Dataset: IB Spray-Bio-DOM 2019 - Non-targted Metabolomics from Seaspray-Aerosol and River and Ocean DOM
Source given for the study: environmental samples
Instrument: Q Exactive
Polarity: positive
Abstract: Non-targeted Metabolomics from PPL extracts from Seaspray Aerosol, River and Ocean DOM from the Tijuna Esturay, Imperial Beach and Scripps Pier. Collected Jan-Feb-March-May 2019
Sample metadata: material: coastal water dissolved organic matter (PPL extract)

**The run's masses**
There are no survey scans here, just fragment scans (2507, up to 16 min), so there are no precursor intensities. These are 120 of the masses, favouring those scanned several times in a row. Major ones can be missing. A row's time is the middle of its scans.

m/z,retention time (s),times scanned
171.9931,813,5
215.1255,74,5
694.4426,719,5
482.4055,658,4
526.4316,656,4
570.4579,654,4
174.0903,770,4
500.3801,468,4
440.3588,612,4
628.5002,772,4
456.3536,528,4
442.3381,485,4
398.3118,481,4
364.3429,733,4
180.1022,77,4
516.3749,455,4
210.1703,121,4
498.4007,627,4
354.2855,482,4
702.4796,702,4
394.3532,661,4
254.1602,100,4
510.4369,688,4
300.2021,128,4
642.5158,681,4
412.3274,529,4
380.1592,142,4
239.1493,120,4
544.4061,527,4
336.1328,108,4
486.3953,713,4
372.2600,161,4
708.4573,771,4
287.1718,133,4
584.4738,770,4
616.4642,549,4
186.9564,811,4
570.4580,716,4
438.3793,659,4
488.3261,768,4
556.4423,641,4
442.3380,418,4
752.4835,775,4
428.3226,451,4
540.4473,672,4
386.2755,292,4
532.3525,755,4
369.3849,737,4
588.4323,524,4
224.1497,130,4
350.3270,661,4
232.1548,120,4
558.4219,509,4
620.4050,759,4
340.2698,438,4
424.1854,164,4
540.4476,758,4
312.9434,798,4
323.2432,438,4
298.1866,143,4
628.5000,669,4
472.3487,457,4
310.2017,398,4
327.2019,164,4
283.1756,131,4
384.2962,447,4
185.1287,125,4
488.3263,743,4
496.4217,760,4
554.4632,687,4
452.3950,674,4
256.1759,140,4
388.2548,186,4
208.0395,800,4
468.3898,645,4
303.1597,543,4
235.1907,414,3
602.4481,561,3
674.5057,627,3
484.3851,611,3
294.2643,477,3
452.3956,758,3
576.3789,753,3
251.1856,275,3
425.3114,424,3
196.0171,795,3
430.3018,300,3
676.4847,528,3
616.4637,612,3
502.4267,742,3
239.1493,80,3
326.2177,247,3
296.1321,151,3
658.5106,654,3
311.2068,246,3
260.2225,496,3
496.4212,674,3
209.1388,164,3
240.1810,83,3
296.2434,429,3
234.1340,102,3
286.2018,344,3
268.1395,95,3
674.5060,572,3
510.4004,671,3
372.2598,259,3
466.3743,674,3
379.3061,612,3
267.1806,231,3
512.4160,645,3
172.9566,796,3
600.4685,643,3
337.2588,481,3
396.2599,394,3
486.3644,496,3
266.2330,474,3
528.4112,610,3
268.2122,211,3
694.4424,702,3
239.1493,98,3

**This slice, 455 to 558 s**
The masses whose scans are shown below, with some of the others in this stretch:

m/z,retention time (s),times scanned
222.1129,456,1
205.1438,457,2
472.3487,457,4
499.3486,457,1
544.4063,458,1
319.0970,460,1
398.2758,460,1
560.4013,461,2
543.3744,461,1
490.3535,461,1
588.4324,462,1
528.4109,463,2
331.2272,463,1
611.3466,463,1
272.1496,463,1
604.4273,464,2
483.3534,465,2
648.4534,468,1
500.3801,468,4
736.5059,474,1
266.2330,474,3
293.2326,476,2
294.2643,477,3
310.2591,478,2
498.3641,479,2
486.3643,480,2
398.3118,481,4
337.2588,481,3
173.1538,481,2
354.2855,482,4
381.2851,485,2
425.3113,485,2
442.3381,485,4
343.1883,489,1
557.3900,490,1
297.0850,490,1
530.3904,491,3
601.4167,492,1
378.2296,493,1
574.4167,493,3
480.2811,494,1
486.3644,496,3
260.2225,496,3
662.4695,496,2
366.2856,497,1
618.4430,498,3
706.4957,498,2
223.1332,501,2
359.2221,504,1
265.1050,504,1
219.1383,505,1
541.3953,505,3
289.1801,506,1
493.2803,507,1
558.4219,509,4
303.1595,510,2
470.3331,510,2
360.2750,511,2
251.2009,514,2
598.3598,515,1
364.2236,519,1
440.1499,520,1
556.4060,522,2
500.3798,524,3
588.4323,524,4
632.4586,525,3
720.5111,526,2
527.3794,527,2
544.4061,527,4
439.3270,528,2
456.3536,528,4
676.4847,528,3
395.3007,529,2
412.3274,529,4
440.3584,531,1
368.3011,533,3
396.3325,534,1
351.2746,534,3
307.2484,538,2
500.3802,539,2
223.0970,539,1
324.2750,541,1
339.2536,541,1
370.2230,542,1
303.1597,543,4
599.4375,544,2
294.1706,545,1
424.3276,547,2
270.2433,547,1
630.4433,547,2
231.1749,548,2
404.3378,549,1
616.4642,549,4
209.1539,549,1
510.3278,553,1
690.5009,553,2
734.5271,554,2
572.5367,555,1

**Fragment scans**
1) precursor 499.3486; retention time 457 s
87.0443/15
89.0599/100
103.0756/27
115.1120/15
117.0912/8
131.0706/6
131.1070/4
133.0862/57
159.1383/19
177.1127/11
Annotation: The ion is C24H51O10+.
Peaks: m/z 87.0443 C4H7O2+; m/z 89.0599 C4H9O2+; m/z 103.0756 C5H11O2+; m/z 115.1120 C7H15O+; m/z 117.0912 C6H13O2+; m/z 131.0706 C6H11O3+; m/z 159.1383 C9H19O2+; m/z 177.1127 C8H17O4+

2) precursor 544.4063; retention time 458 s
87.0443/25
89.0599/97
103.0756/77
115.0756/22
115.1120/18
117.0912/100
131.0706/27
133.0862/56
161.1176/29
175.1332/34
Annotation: Likely formula C26H54O10 ([M+NH4]+, ion C26H58NO10+).
Peaks: m/z 87.0443 C4H7O2+; m/z 89.0599 C4H9O2+; m/z 103.0756 C5H11O2+; m/z 115.0756 C6H11O2+; m/z 115.1120 C7H15O+; m/z 117.0912 C6H13O2+; m/z 131.0706 C6H11O3+; m/z 161.1176 C8H17O3+; m/z 175.1332 C9H19O3+

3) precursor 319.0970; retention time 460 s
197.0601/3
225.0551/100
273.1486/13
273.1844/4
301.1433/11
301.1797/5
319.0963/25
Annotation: Tentatively Phenolphthalein, O=C1OC(c2ccc(O)cc2)(c2ccc(O)cc2)c2ccccc21 or a related isomer (C20H14O4, [M+H]+).
Peaks: m/z 225.0551 C14H9O3+ (C6H6O lost); m/z 319.0963 C20H15O4+ (precursor)
Possible structures for C20H14O4 [M+H]+ (probability): Phenolphthalein, O=C1OC(c2ccc(O)cc2)(c2ccc(O)cc2)c2ccccc21 0.17; Diphenyl isophthalate, O=C(Oc1ccccc1)c1cccc(C(=O)Oc2ccccc2)c1 0.04; 3,3-bis(3-hydroxyphenyl)-2-benzofuran-1-one, O=C1OC(c2cccc(O)c2)(c2cccc(O)c2)c2ccccc21 0.03; not listed 0.76

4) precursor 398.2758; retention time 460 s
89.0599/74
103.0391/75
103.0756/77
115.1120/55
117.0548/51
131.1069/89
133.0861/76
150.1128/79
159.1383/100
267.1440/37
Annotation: Tentative composition C18H40NO8+.
Peaks: m/z 89.0599 C4H9O2+; m/z 103.0391 C4H7O3+; m/z 103.0756 C5H11O2+; m/z 115.1120 C7H15O+; m/z 117.0548 C5H9O3+; m/z 131.1069 C7H15O2+; m/z 150.1128 C6H16NO3+; m/z 159.1383 C9H19O2+; m/z 267.1440 C11H23O7+

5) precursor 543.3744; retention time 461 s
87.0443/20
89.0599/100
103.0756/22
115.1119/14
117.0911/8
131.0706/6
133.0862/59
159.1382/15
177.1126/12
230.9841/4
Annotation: The ion is C26H55O11+.
Peaks: m/z 87.0443 C4H7O2+; m/z 89.0599 C4H9O2+; m/z 103.0756 C5H11O2+; m/z 115.1119 C7H15O+; m/z 117.0911 C6H13O2+; m/z 131.0706 C6H11O3+; m/z 159.1382 C9H19O2+; m/z 177.1126 C8H17O4+

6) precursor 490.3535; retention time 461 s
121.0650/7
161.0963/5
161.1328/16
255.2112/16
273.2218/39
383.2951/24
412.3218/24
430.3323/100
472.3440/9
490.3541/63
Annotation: The ion is C29H48NO5+.
Peaks: m/z 121.0650 C8H9O+; m/z 161.0963 C11H13O+; m/z 161.1328 C12H17+; m/z 255.2112 C19H27+; m/z 273.2218 C19H29O+; m/z 383.2951 C26H39O2+; m/z 412.3218 C27H42NO2+ (C2H6O3 lost); m/z 430.3323 C27H44NO3+ (C2H4O2 lost); m/z 472.3440 C29H46NO4+ (H2O lost); m/z 490.3541 C29H48NO5+ (precursor)

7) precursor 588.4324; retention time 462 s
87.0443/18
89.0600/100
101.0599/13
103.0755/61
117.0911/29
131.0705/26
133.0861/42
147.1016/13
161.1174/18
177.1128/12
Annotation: Likely formula C28H58O11 ([M+NH4]+, ion C28H62NO11+).
Peaks: m/z 87.0443 C4H7O2+; m/z 89.0600 C4H9O2+; m/z 101.0599 C5H9O2+; m/z 103.0755 C5H11O2+; m/z 117.0911 C6H13O2+; m/z 131.0705 C6H11O3+; m/z 147.1016 C7H15O3+; m/z 161.1174 C8H17O3+; m/z 177.1128 C8H17O4+
Possible structures for C28H58O11 [M+NH4]+ (probability): OCCCCCCCCCCOCCOCCOCCOCCOCCOCCOCCOCCOCCO (in silico) 0.09; CCCCCCCCOCCOCCOCCOCCOCCOCCOCCOCCOCCOCCO 0.07; CCCCCCCOCCOCCOCCOCCOCCOCCOCCOCCOCCOCCOC 0.04; not listed 0.80

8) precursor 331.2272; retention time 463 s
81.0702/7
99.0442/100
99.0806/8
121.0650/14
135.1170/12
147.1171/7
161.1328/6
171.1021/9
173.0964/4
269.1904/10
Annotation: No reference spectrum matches. Ranked ion formulas (unconfirmed): C21H31O3+ 0.81. Under C21H31O3+: peaks explained: 269.1904 C19H25O+, 173.0964 C12H13O+, 171.1021 C9H15O3+, 161.1328 C12H17+, 147.1171 C11H15+, 135.1170 C10H15+, 121.0650 C8H9O+, 99.0806 C6H11O+, 99.0442 C5H7O2+, 81.0702 C6H9+.

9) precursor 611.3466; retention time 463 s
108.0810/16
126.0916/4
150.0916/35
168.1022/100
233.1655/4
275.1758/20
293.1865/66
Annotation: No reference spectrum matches. Ranked ion formulas (unconfirmed): C36H48N2NaO5+ 0.14. By mass alone: 168.1022 C9H14NO2+, 150.0916 C9H12NO+, 108.0810 C7H10N+.

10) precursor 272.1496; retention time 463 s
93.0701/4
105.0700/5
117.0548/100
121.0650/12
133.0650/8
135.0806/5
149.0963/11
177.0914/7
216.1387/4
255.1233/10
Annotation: Likely formula C13H18O5 ([M+NH4]+, ion C13H22NO5+).
Peaks: m/z 105.0700 C8H9+; m/z 117.0548 C5H9O3+; m/z 121.0650 C8H9O+; m/z 133.0650 C9H9O+; m/z 135.0806 C9H11O+; m/z 149.0963 C10H13O+; m/z 177.0914 C11H13O2+; m/z 255.1233 C13H19O5+ (NH3 lost)

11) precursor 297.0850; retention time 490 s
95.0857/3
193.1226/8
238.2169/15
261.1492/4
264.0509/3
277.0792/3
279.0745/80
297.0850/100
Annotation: Tentatively Flunixin, Cc1c(Nc2ncccc2C(=O)O)cccc1C(F)(F)F (C14H11F3N2O2, [M+H]+).
Peaks: m/z 279.0745 C14H10F3N2O+ (H2O lost); m/z 297.0850 C14H12F3N2O2+ (precursor)
Possible structures for C14H11F3N2O2 [M+H]+ (probability): Flunixin, Cc1c(Nc2ncccc2C(=O)O)cccc1C(F)(F)F 0.61; not listed 0.39

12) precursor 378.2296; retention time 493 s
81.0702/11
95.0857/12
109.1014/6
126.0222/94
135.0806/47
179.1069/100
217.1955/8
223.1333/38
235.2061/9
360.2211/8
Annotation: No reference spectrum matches. Formula: undetermined. By mass alone: 135.0806 C9H11O+, 109.1014 C8H13+, 95.0857 C7H11+, 81.0702 C6H9+.

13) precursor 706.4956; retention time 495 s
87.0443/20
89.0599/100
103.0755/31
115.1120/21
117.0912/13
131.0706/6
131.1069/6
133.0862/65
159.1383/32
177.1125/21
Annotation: Tentative composition C33H72NO14+.
Peaks: m/z 87.0443 C4H7O2+; m/z 89.0599 C4H9O2+; m/z 103.0755 C5H11O2+; m/z 115.1120 C7H15O+; m/z 117.0912 C6H13O2+; m/z 131.0706 C6H11O3+; m/z 131.1069 C7H15O2+; m/z 159.1383 C9H19O2+; m/z 177.1125 C8H17O4+

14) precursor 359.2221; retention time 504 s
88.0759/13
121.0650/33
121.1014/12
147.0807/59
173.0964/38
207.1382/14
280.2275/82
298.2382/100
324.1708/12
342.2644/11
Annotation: Likely formula C22H30O4 ([M+H]+, ion C22H31O4+).

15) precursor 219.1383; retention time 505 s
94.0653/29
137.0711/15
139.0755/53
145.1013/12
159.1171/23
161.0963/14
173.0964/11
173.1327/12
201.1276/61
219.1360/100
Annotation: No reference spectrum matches. Formula: undetermined. Losses from the precursor: H2O to 201.1276, CH2O2 to 173.1327, C2H6O to 173.0964, C2H4O2 to 159.1171. By mass alone: 173.1327 C13H17+, 159.1171 C12H15+, 145.1013 C11H13+, 139.0755 C8H11O2+.

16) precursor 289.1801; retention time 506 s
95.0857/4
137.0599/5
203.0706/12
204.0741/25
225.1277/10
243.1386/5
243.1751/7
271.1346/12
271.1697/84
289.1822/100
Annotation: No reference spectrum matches. Formula: undetermined. Losses from the precursor: H2O to 271.1697. By mass alone: 137.0599 C8H9O2+, 95.0857 C7H11+.

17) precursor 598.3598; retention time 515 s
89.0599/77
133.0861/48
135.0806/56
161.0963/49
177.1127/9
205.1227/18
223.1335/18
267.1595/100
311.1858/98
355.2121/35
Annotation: Tentatively CC(C)(c1ccc(OCCOCCOCCOCCO)cc1)c1ccc(OCCOCCOCCOCCO)cc1 or a related isomer (C31H48O10, [M+NH4]+). Class: Benzene and substituted derivatives.
Peaks: m/z 89.0599 C4H9O2+; m/z 135.0806 C9H11O+; m/z 161.0963 C11H13O+; m/z 177.1127 C8H17O4+; m/z 205.1227 C13H17O2+; m/z 223.1335 C13H19O3+; m/z 267.1595 C15H23O4+; m/z 311.1858 C17H27O5+; m/z 355.2121 C19H31O6+
Possible structures for C31H48O10 [M+NH4]+ (probability): CC(C)(c1ccc(OCCOCCOCCOCCO)cc1)c1ccc(OCCOCCOCCOCCO)cc1 0.37; CCC(c1ccc(OCCOCCOCCOCCO)cc1)c1ccc(OCCOCCOCCOCCO)cc1 0.07; CC(C)(c1ccc(OCCOCCOCCO)cc1)c1ccc(OCCOCCOCCOCCO)c(CCO)c1 0.03; not listed 0.53

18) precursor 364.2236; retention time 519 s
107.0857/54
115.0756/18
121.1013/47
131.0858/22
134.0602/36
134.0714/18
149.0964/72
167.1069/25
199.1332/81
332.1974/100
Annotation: Likely formula C19H29N3O4 ([M+H]+, ion C19H30N3O4+).
Peaks: m/z 107.0857 C8H11+; m/z 115.0756 C6H11O2+; m/z 121.1013 C9H13+; m/z 131.0858 C10H11+; m/z 134.0602 C8H8NO+; m/z 134.0714 C7H8N3+; m/z 149.0964 C10H13O+; m/z 167.1069 C10H15O2+; m/z 199.1332 C11H19O3+; m/z 332.1974 C18H26N3O3+ (CH4O lost)

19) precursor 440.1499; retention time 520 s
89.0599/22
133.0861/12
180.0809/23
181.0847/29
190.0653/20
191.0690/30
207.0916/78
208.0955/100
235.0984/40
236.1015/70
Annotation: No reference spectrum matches. Formula: undetermined. By mass alone: 89.0599 C4H9O2+.

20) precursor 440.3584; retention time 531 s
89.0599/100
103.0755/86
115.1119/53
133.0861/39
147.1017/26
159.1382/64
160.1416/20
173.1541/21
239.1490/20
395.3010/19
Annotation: Tentative composition C22H50NO7+.
Peaks: m/z 89.0599 C4H9O2+; m/z 103.0755 C5H11O2+; m/z 115.1119 C7H15O+; m/z 147.1017 C7H15O3+; m/z 159.1382 C9H19O2+; m/z 173.1541 C10H21O2+; m/z 239.1490 C10H23O6+; m/z 395.3010 C20H43O7+ (C2H7N lost)
Possible structures for C22H46O7 [M+NH4]+ (probability): CCCCCCCCCCOCCOCCOCCOCCOCCOCCO 0.14; not listed 0.86

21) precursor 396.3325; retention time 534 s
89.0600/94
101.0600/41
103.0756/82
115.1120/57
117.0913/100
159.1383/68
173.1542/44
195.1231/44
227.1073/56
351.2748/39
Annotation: Tentative composition C20H46NO6+.
Peaks: m/z 89.0600 C4H9O2+; m/z 101.0600 C5H9O2+; m/z 103.0756 C5H11O2+; m/z 115.1120 C7H15O+; m/z 117.0913 C6H13O2+; m/z 159.1383 C9H19O2+; m/z 173.1542 C10H21O2+; m/z 195.1231 C8H19O5+; m/z 351.2748 C18H39O6+ (C2H7N lost)
Possible structures for C20H42O6 [M+NH4]+ (probability): 2-[2-[2-[2-(2-decoxyethoxy)ethoxy]ethoxy]ethoxy]ethanol, CCCCCCCCCCOCCOCCOCCOCCOCCO 0.14; not listed 0.86

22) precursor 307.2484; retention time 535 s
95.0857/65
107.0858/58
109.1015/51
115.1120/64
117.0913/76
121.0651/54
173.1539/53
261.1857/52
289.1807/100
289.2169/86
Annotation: Likely formula C16H34O5 ([M+H]+, ion C16H35O5+).
Peaks: m/z 95.0857 C7H11+; m/z 107.0858 C8H11+; m/z 109.1015 C8H13+; m/z 115.1120 C7H15O+; m/z 117.0913 C6H13O2+; m/z 121.0651 C8H9O+; m/z 173.1539 C10H21O2+
Possible structures for C16H34O5 [M+H]+ (probability): CCCCOCC(C)OCC(C)OCC(C)OCC(C)O 0.23; 2-[2-[2-(2-butoxypropoxy)propoxy]propoxy]propan-1-ol, CCCCOC(C)COC(C)COC(C)COC(C)CO 0.07; not listed 0.70

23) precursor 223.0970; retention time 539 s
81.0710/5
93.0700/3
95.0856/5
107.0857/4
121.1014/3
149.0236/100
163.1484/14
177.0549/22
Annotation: Tentatively Diethyl phthalate, CCOC(=O)c1ccccc1C(=O)OCC (C12H14O4, [M+H]+).
Peaks: m/z 95.0856 C7H11+; m/z 107.0857 C8H11+; m/z 149.0236 C8H5O3+ (C4H10O lost); m/z 177.0549 C10H9O3+ (C2H6O lost)
Possible structures for C12H14O4 [M+H]+ (probability): Diethyl phthalate, CCOC(=O)c1ccccc1C(=O)OCC 0.66; not listed 0.34

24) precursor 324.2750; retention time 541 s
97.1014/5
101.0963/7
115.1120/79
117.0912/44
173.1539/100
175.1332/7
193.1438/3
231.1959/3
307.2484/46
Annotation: Elutes with scan 22, and the two masses fit one molecule, C16H34O5, as [M+H]+ there and [M+NH4]+ here. That would make the ion C16H38NO5+.
Peaks: m/z 97.1014 C7H13+; m/z 101.0963 C6H13O+; m/z 115.1120 C7H15O+; m/z 117.0912 C6H13O2+; m/z 173.1539 C10H21O2+; m/z 175.1332 C9H19O3+; m/z 307.2484 C16H35O5+ (NH3 lost)
Possible structures for C16H34O5 [M+NH4]+ (probability): CCCCOCC(C)OCC(C)OCC(C)OCC(C)O 0.45; 3-[3-[3-(3-butoxypropoxy)propoxy]propoxy]propan-1-ol, CCCCOCCCOCCCOCCCOCCCO 0.16; 2-[2-[2-(2-butoxypropoxy)propoxy]propoxy]propan-1-ol, CCCCOC(C)COC(C)COC(C)COC(C)CO 0.04; not listed 0.35

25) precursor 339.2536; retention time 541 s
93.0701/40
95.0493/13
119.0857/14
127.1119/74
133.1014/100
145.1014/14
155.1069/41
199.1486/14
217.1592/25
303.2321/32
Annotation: The ion is C20H35O4+.
Peaks: m/z 93.0701 C7H9+; m/z 95.0493 C6H7O+; m/z 119.0857 C9H11+; m/z 127.1119 C8H15O+; m/z 145.1014 C11H13+; m/z 155.1069 C9H15O2+; m/z 303.2321 C20H31O2+ (2 H2O lost)

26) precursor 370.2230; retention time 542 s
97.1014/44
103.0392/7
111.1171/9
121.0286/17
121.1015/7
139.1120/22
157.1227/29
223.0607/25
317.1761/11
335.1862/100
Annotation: Likely formula C19H28O6 ([M+NH4]+, ion C19H32NO6+).
Peaks: m/z 97.1014 C7H13+; m/z 103.0392 C4H7O3+; m/z 111.1171 C8H15+; m/z 121.0286 C7H5O2+; m/z 121.1015 C9H13+; m/z 139.1120 C9H15O+; m/z 157.1227 C9H17O2+; m/z 317.1761 C19H25O4+ (2 H2O + NH3 lost); m/z 335.1862 C19H27O5+ (H2O + NH3 lost)

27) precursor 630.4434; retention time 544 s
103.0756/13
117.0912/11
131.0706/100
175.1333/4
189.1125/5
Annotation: Likely formula C30H60O12 ([M+NH4]+, ion C30H64NO12+).
Peaks: m/z 103.0756 C5H11O2+; m/z 117.0912 C6H13O2+; m/z 131.0706 C6H11O3+; m/z 175.1333 C9H19O3+; m/z 189.1125 C9H17O4+
Possible structures for C30H60O12 [M+NH4]+ (probability): CC(O)COC(C)COC(C)COC(C)COC(C)COC(C)COC(C)COC(C)COC(C)COC(C)C(=O)O (in silico) 0.09; CC(O)COC(C)COC(C)COC(C)COC(C)COC(C)COC(C)COC(C)COC(C)COCCC(=O)O 0.06; not listed 0.85

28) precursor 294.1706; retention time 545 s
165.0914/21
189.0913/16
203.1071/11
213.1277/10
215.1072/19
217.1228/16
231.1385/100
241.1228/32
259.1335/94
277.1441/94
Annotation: Likely formula C16H20O4 ([M+NH4]+, ion C16H24NO4+).
Peaks: m/z 165.0914 C10H13O2+; m/z 189.0913 C12H13O2+; m/z 203.1071 C13H15O2+ (C3H9NO2 lost); m/z 213.1277 C15H17O+; m/z 215.1072 C14H15O2+; m/z 217.1228 C14H17O2+ (C2H7NO2 lost); m/z 231.1385 C15H19O2+ (CH5NO2 lost); m/z 241.1228 C16H17O2+ (2 H2O + NH3 lost); m/z 259.1335 C16H19O3+ (H2O + NH3 lost); m/z 277.1441 C16H21O4+ (NH3 lost)
Possible structures for C16H20O4 [M+NH4]+ (probability): CC1=C(C)C(=O)C(CCC2(C)CCC(=O)O2)=C(C)C1=O 0.24; CC(=CCC1=C(C)C(=O)C(C)=C(C)C1=O)CCC(=O)O 0.16; not listed 0.60

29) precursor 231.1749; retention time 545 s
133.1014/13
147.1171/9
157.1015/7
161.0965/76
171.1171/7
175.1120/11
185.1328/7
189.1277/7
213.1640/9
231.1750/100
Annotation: The ion is C16H23O+.
Peaks: m/z 147.1171 C11H15+ (C5H8O lost); m/z 157.1015 C12H13+ (C4H10O lost); m/z 161.0965 C11H13O+ (C5H10 lost); m/z 171.1171 C13H15+ (C3H8O lost); m/z 175.1120 C12H15O+ (C4H8 lost); m/z 185.1328 C14H17+ (C2H6O lost); m/z 189.1277 C13H17O+ (C3H6 lost); m/z 213.1640 C16H21+ (H2O lost); m/z 231.1750 C16H23O+ (precursor)

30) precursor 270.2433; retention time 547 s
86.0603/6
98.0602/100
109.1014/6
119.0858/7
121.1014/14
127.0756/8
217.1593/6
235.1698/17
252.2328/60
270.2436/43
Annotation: Likely formula C16H31NO2 ([M+H]+, ion C16H32NO2+).
Peaks: m/z 86.0603 C4H8NO+; m/z 98.0602 C5H8NO+; m/z 109.1014 C8H13+; m/z 119.0858 C9H11+; m/z 121.1014 C9H13+; m/z 127.0756 C7H11O2+; m/z 252.2328 C16H30NO+ (H2O lost); m/z 270.2436 C16H32NO2+ (precursor)

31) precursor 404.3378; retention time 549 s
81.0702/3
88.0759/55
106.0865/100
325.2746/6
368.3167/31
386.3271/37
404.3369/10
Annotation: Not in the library, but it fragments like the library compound (CC(CCC(=O)N(CCO)CCO)C1CCC2C3CCC4CC(O)CCC4(C)C3CC(O)C12C) offset by -76.0313 = -C6H4. Likely C22H45NO5, observed as [M+H]+. The scaffold is a hypothesis.
Peaks: m/z 81.0702 C6H9+; m/z 88.0759 C4H10NO+; m/z 106.0865 C4H12NO2+; m/z 368.3167 C22H42NO3+ (2 H2O lost); m/z 386.3271 C22H44NO4+ (H2O lost); m/z 404.3369 C22H46NO5+ (precursor)

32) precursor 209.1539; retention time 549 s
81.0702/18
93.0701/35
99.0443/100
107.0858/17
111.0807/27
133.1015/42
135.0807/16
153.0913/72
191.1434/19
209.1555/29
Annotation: Likely formula C13H20O2 ([M+H]+, ion C13H21O2+).
Peaks: m/z 81.0702 C6H9+; m/z 93.0701 C7H9+; m/z 99.0443 C5H7O2+; m/z 107.0858 C8H11+; m/z 111.0807 C7H11O+ (C6H10O lost); m/z 135.0807 C9H11O+ (C4H10O lost); m/z 153.0913 C9H13O2+ (C4H8 lost); m/z 191.1434 C13H19O+ (H2O lost); m/z 209.1555 C13H21O2+ (precursor)

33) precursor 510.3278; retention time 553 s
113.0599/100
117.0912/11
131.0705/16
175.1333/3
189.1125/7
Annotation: Likely formula C24H44O10 ([M+NH4]+, ion C24H48NO10+).
Peaks: m/z 113.0599 C6H9O2+; m/z 117.0912 C6H13O2+; m/z 131.0705 C6H11O3+; m/z 189.1125 C9H17O4+

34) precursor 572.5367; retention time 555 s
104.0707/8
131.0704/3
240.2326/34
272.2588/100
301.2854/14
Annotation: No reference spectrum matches. Ranked ion formulas (unconfirmed): C33H70N3O4+ 0.16. By mass alone: 104.0707 C4H10NO2+.

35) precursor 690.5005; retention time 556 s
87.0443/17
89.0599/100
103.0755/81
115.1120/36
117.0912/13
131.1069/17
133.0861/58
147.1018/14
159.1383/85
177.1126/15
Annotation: Likely formula C33H68O13 ([M+NH4]+, ion C33H72NO13+). Class: Organooxygen compounds.
Peaks: m/z 87.0443 C4H7O2+; m/z 89.0599 C4H9O2+; m/z 103.0755 C5H11O2+; m/z 115.1120 C7H15O+; m/z 117.0912 C6H13O2+; m/z 131.1069 C7H15O2+; m/z 147.1018 C7H15O3+; m/z 159.1383 C9H19O2+; m/z 177.1126 C8H17O4+

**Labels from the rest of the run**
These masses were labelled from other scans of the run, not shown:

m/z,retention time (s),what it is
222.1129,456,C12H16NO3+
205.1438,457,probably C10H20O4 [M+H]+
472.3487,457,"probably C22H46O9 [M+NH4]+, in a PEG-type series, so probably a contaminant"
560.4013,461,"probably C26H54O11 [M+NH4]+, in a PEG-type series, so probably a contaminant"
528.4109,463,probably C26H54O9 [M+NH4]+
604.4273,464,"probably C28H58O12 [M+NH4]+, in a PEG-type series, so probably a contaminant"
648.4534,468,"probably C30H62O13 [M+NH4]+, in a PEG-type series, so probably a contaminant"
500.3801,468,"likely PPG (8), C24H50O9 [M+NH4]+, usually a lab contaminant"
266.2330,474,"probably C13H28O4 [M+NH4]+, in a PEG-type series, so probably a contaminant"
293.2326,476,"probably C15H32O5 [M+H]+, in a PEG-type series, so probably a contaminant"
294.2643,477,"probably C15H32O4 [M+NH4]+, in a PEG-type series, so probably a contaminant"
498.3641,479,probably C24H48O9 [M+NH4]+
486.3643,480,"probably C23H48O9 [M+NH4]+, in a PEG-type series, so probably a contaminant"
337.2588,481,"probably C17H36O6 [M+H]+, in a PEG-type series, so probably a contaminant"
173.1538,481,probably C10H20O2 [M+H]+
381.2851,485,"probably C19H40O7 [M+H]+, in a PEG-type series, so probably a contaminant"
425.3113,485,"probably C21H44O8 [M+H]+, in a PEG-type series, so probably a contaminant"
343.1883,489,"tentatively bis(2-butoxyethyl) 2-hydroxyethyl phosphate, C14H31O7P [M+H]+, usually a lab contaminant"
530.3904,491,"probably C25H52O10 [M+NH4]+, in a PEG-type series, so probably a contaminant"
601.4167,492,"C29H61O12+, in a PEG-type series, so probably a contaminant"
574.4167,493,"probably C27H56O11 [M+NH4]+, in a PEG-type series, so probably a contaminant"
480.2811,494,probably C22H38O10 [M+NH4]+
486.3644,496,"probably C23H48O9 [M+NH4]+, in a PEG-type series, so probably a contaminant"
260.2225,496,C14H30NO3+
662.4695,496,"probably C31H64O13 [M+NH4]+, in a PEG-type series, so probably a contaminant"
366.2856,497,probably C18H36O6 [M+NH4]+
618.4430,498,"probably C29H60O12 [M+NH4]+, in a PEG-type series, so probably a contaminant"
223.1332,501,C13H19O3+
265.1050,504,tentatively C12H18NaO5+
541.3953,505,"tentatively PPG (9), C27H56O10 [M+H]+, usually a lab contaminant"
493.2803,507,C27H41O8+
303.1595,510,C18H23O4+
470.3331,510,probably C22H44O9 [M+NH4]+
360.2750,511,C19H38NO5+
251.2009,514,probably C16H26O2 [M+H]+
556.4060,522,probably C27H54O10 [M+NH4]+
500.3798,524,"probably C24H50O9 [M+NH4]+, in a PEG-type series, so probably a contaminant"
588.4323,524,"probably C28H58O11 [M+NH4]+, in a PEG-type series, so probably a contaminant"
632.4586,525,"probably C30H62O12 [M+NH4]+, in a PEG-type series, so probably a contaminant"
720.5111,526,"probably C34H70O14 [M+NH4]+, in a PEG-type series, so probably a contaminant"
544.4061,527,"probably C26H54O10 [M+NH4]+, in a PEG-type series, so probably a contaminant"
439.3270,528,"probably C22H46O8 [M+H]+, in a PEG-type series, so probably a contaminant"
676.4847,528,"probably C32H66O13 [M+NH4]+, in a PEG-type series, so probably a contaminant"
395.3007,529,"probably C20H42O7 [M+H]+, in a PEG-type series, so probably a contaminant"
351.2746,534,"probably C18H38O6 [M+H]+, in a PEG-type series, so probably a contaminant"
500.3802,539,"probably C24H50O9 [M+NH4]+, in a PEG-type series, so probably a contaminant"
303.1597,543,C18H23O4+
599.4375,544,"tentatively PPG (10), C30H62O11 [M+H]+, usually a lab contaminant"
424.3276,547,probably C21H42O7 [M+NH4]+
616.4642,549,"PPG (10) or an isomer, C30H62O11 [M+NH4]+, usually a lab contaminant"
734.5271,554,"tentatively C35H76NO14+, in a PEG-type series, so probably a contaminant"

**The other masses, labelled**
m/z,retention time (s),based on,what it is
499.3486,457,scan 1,"C24H51O10+, in a PEG-type series, so probably a contaminant"
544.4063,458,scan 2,"probably C26H54O10 [M+NH4]+, in a PEG-type series, so probably a contaminant"
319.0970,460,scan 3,"tentatively Phenolphthalein or an isomer, C20H14O4 [M+H]+, usually a lab contaminant"
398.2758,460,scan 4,tentatively C18H40NO8+
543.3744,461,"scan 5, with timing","probably [M+H]+ of the molecule that gives 560.4013 (C26H54O11), in a PEG-type series, so probably a contaminant"
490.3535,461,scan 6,C29H48NO5+
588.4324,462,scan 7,"probably C28H58O11 [M+NH4]+, in a PEG-type series, so probably a contaminant"
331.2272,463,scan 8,unlabelled
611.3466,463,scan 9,unlabelled
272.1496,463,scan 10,probably C13H18O5 [M+NH4]+
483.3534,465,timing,"probably [M+H]+ of the molecule that gives 500.3801 (likely PPG (8)), usually a lab contaminant"
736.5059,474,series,"likely a PEG-type polymer or detergent, in a series 44.026 Da apart in neutral mass"
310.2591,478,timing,"probably [M+NH4]+ of the molecule that gives 293.2326 (C15H32O5), in a PEG-type series, so probably a contaminant"
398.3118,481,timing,"probably [M+NH4]+ of the molecule that gives 381.2851 (C19H40O7), in a PEG-type series, so probably a contaminant"
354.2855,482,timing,"probably [M+NH4]+ of the molecule that gives 337.2588 (C17H36O6), in a PEG-type series, so probably a contaminant"
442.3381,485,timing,"probably [M+NH4]+ of the molecule that gives 425.3113 (C21H44O8), in a PEG-type series, so probably a contaminant"
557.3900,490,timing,"probably [M+H]+ of the molecule that gives 574.4167 (C27H56O11), in a PEG-type series, so probably a contaminant"
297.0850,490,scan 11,"tentatively Flunixin, C14H11F3N2O2 [M+H]+"
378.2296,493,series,"likely a PEG-type polymer or detergent, in a series 44.026 Da apart in neutral mass"
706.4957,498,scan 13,"tentatively C33H72NO14+, in a PEG-type series, so probably a contaminant"
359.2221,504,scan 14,probably C22H30O4 [M+H]+
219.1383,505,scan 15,unlabelled
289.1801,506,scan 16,unlabelled
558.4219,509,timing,"probably [M+NH4]+ of the molecule that gives 541.3953 (tentatively PPG (9)), usually a lab contaminant"
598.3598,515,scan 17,"tentatively CC(C)(c1ccc(OCCOCCOCCOCCO)cc1)c1ccc(OCCOCCOCCOCCO)cc1 or an isomer, C31H48O10 [M+NH4]+, usually a lab contaminant"
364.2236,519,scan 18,probably C19H29N3O4 [M+H]+
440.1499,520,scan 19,unlabelled
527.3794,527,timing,"probably [M+H]+ of the molecule that gives 544.4061 (C26H54O10), in a PEG-type series, so probably a contaminant"
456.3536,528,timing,"probably [M+NH4]+ of the molecule that gives 439.3270 (C22H46O8), in a PEG-type series, so probably a contaminant"
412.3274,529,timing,"probably [M+NH4]+ of the molecule that gives 395.3007 (C20H42O7), in a PEG-type series, so probably a contaminant"
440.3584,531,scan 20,tentatively C22H50NO7+
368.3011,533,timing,"probably [M+NH4]+ of the molecule that gives 351.2746 (C18H38O6), in a PEG-type series, so probably a contaminant"
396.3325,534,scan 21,tentatively C20H46NO6+
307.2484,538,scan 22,"probably C16H34O5 [M+H]+, in a PEG-type series, so probably a contaminant"
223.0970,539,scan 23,"tentatively Diethyl phthalate, C12H14O4 [M+H]+, usually a lab contaminant"
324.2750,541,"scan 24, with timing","probably [M+NH4]+ of the molecule that gives 307.2484 (C16H34O5), in a PEG-type series, so probably a contaminant"
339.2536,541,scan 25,C20H35O4+
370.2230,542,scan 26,probably C19H28O6 [M+NH4]+
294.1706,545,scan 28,probably C16H20O4 [M+NH4]+
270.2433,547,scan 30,probably C16H31NO2 [M+H]+
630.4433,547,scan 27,probably C30H60O12 [M+NH4]+
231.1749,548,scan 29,C16H23O+
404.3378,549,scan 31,probably C22H45NO5 [M+H]+
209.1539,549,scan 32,probably C13H20O2 [M+H]+
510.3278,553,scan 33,probably C24H44O10 [M+NH4]+
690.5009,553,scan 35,"probably C33H68O13 [M+NH4]+, in a PEG-type series, so probably a contaminant"
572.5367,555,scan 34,unlabelled

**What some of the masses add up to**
- At 461 s, 2 masses probably come from one molecule, C26H54O11, in a PEG-type series, so probably a contaminant: 560.4013 [M+NH4]+ and 543.3744 [M+H]+.
- At 468 s, 2 masses probably come from one molecule, likely PPG (8) (C24H50O9), usually a lab contaminant: 500.3801 [M+NH4]+ and 483.3534 [M+H]+.
- At 476 s, 2 masses probably come from one molecule, C15H32O5, in a PEG-type series, so probably a contaminant: 293.2326 [M+H]+ and 310.2591 [M+NH4]+.
- At 481 s, 2 masses probably come from one molecule, C17H36O6, in a PEG-type series, so probably a contaminant: 337.2588 [M+H]+ and 354.2855 [M+NH4]+.
- At 485 s, 2 masses probably come from one molecule, C19H40O7, in a PEG-type series, so probably a contaminant: 381.2851 [M+H]+ and 398.3118 [M+NH4]+.
- At 485 s, 2 masses probably come from one molecule, C21H44O8, in a PEG-type series, so probably a contaminant: 425.3113 [M+H]+ and 442.3381 [M+NH4]+.
- At 493 s, 2 masses probably come from one molecule, C27H56O11, in a PEG-type series, so probably a contaminant: 574.4167 [M+NH4]+ and 557.3900 [M+H]+.
- At 505 s, 2 masses probably come from one molecule, tentatively PPG (9) (C27H56O10), usually a lab contaminant: 541.3953 [M+H]+ and 558.4219 [M+NH4]+.
- At 527 s, 2 masses probably come from one molecule, C26H54O10, in a PEG-type series, so probably a contaminant: 544.4061 [M+NH4]+ and 527.3794 [M+H]+.
- At 528 s, 2 masses probably come from one molecule, C22H46O8, in a PEG-type series, so probably a contaminant: 439.3270 [M+H]+ and 456.3536 [M+NH4]+.
- At 529 s, 2 masses probably come from one molecule, C20H42O7, in a PEG-type series, so probably a contaminant: 395.3007 [M+H]+ and 412.3274 [M+NH4]+.
- At 534 s, 2 masses probably come from one molecule, C18H38O6, in a PEG-type series, so probably a contaminant: 351.2746 [M+H]+ and 368.3011 [M+NH4]+.
- At 538 s, 2 masses probably come from one molecule, C16H34O5, in a PEG-type series, so probably a contaminant: 307.2484 [M+H]+ and 324.2750 [M+NH4]+.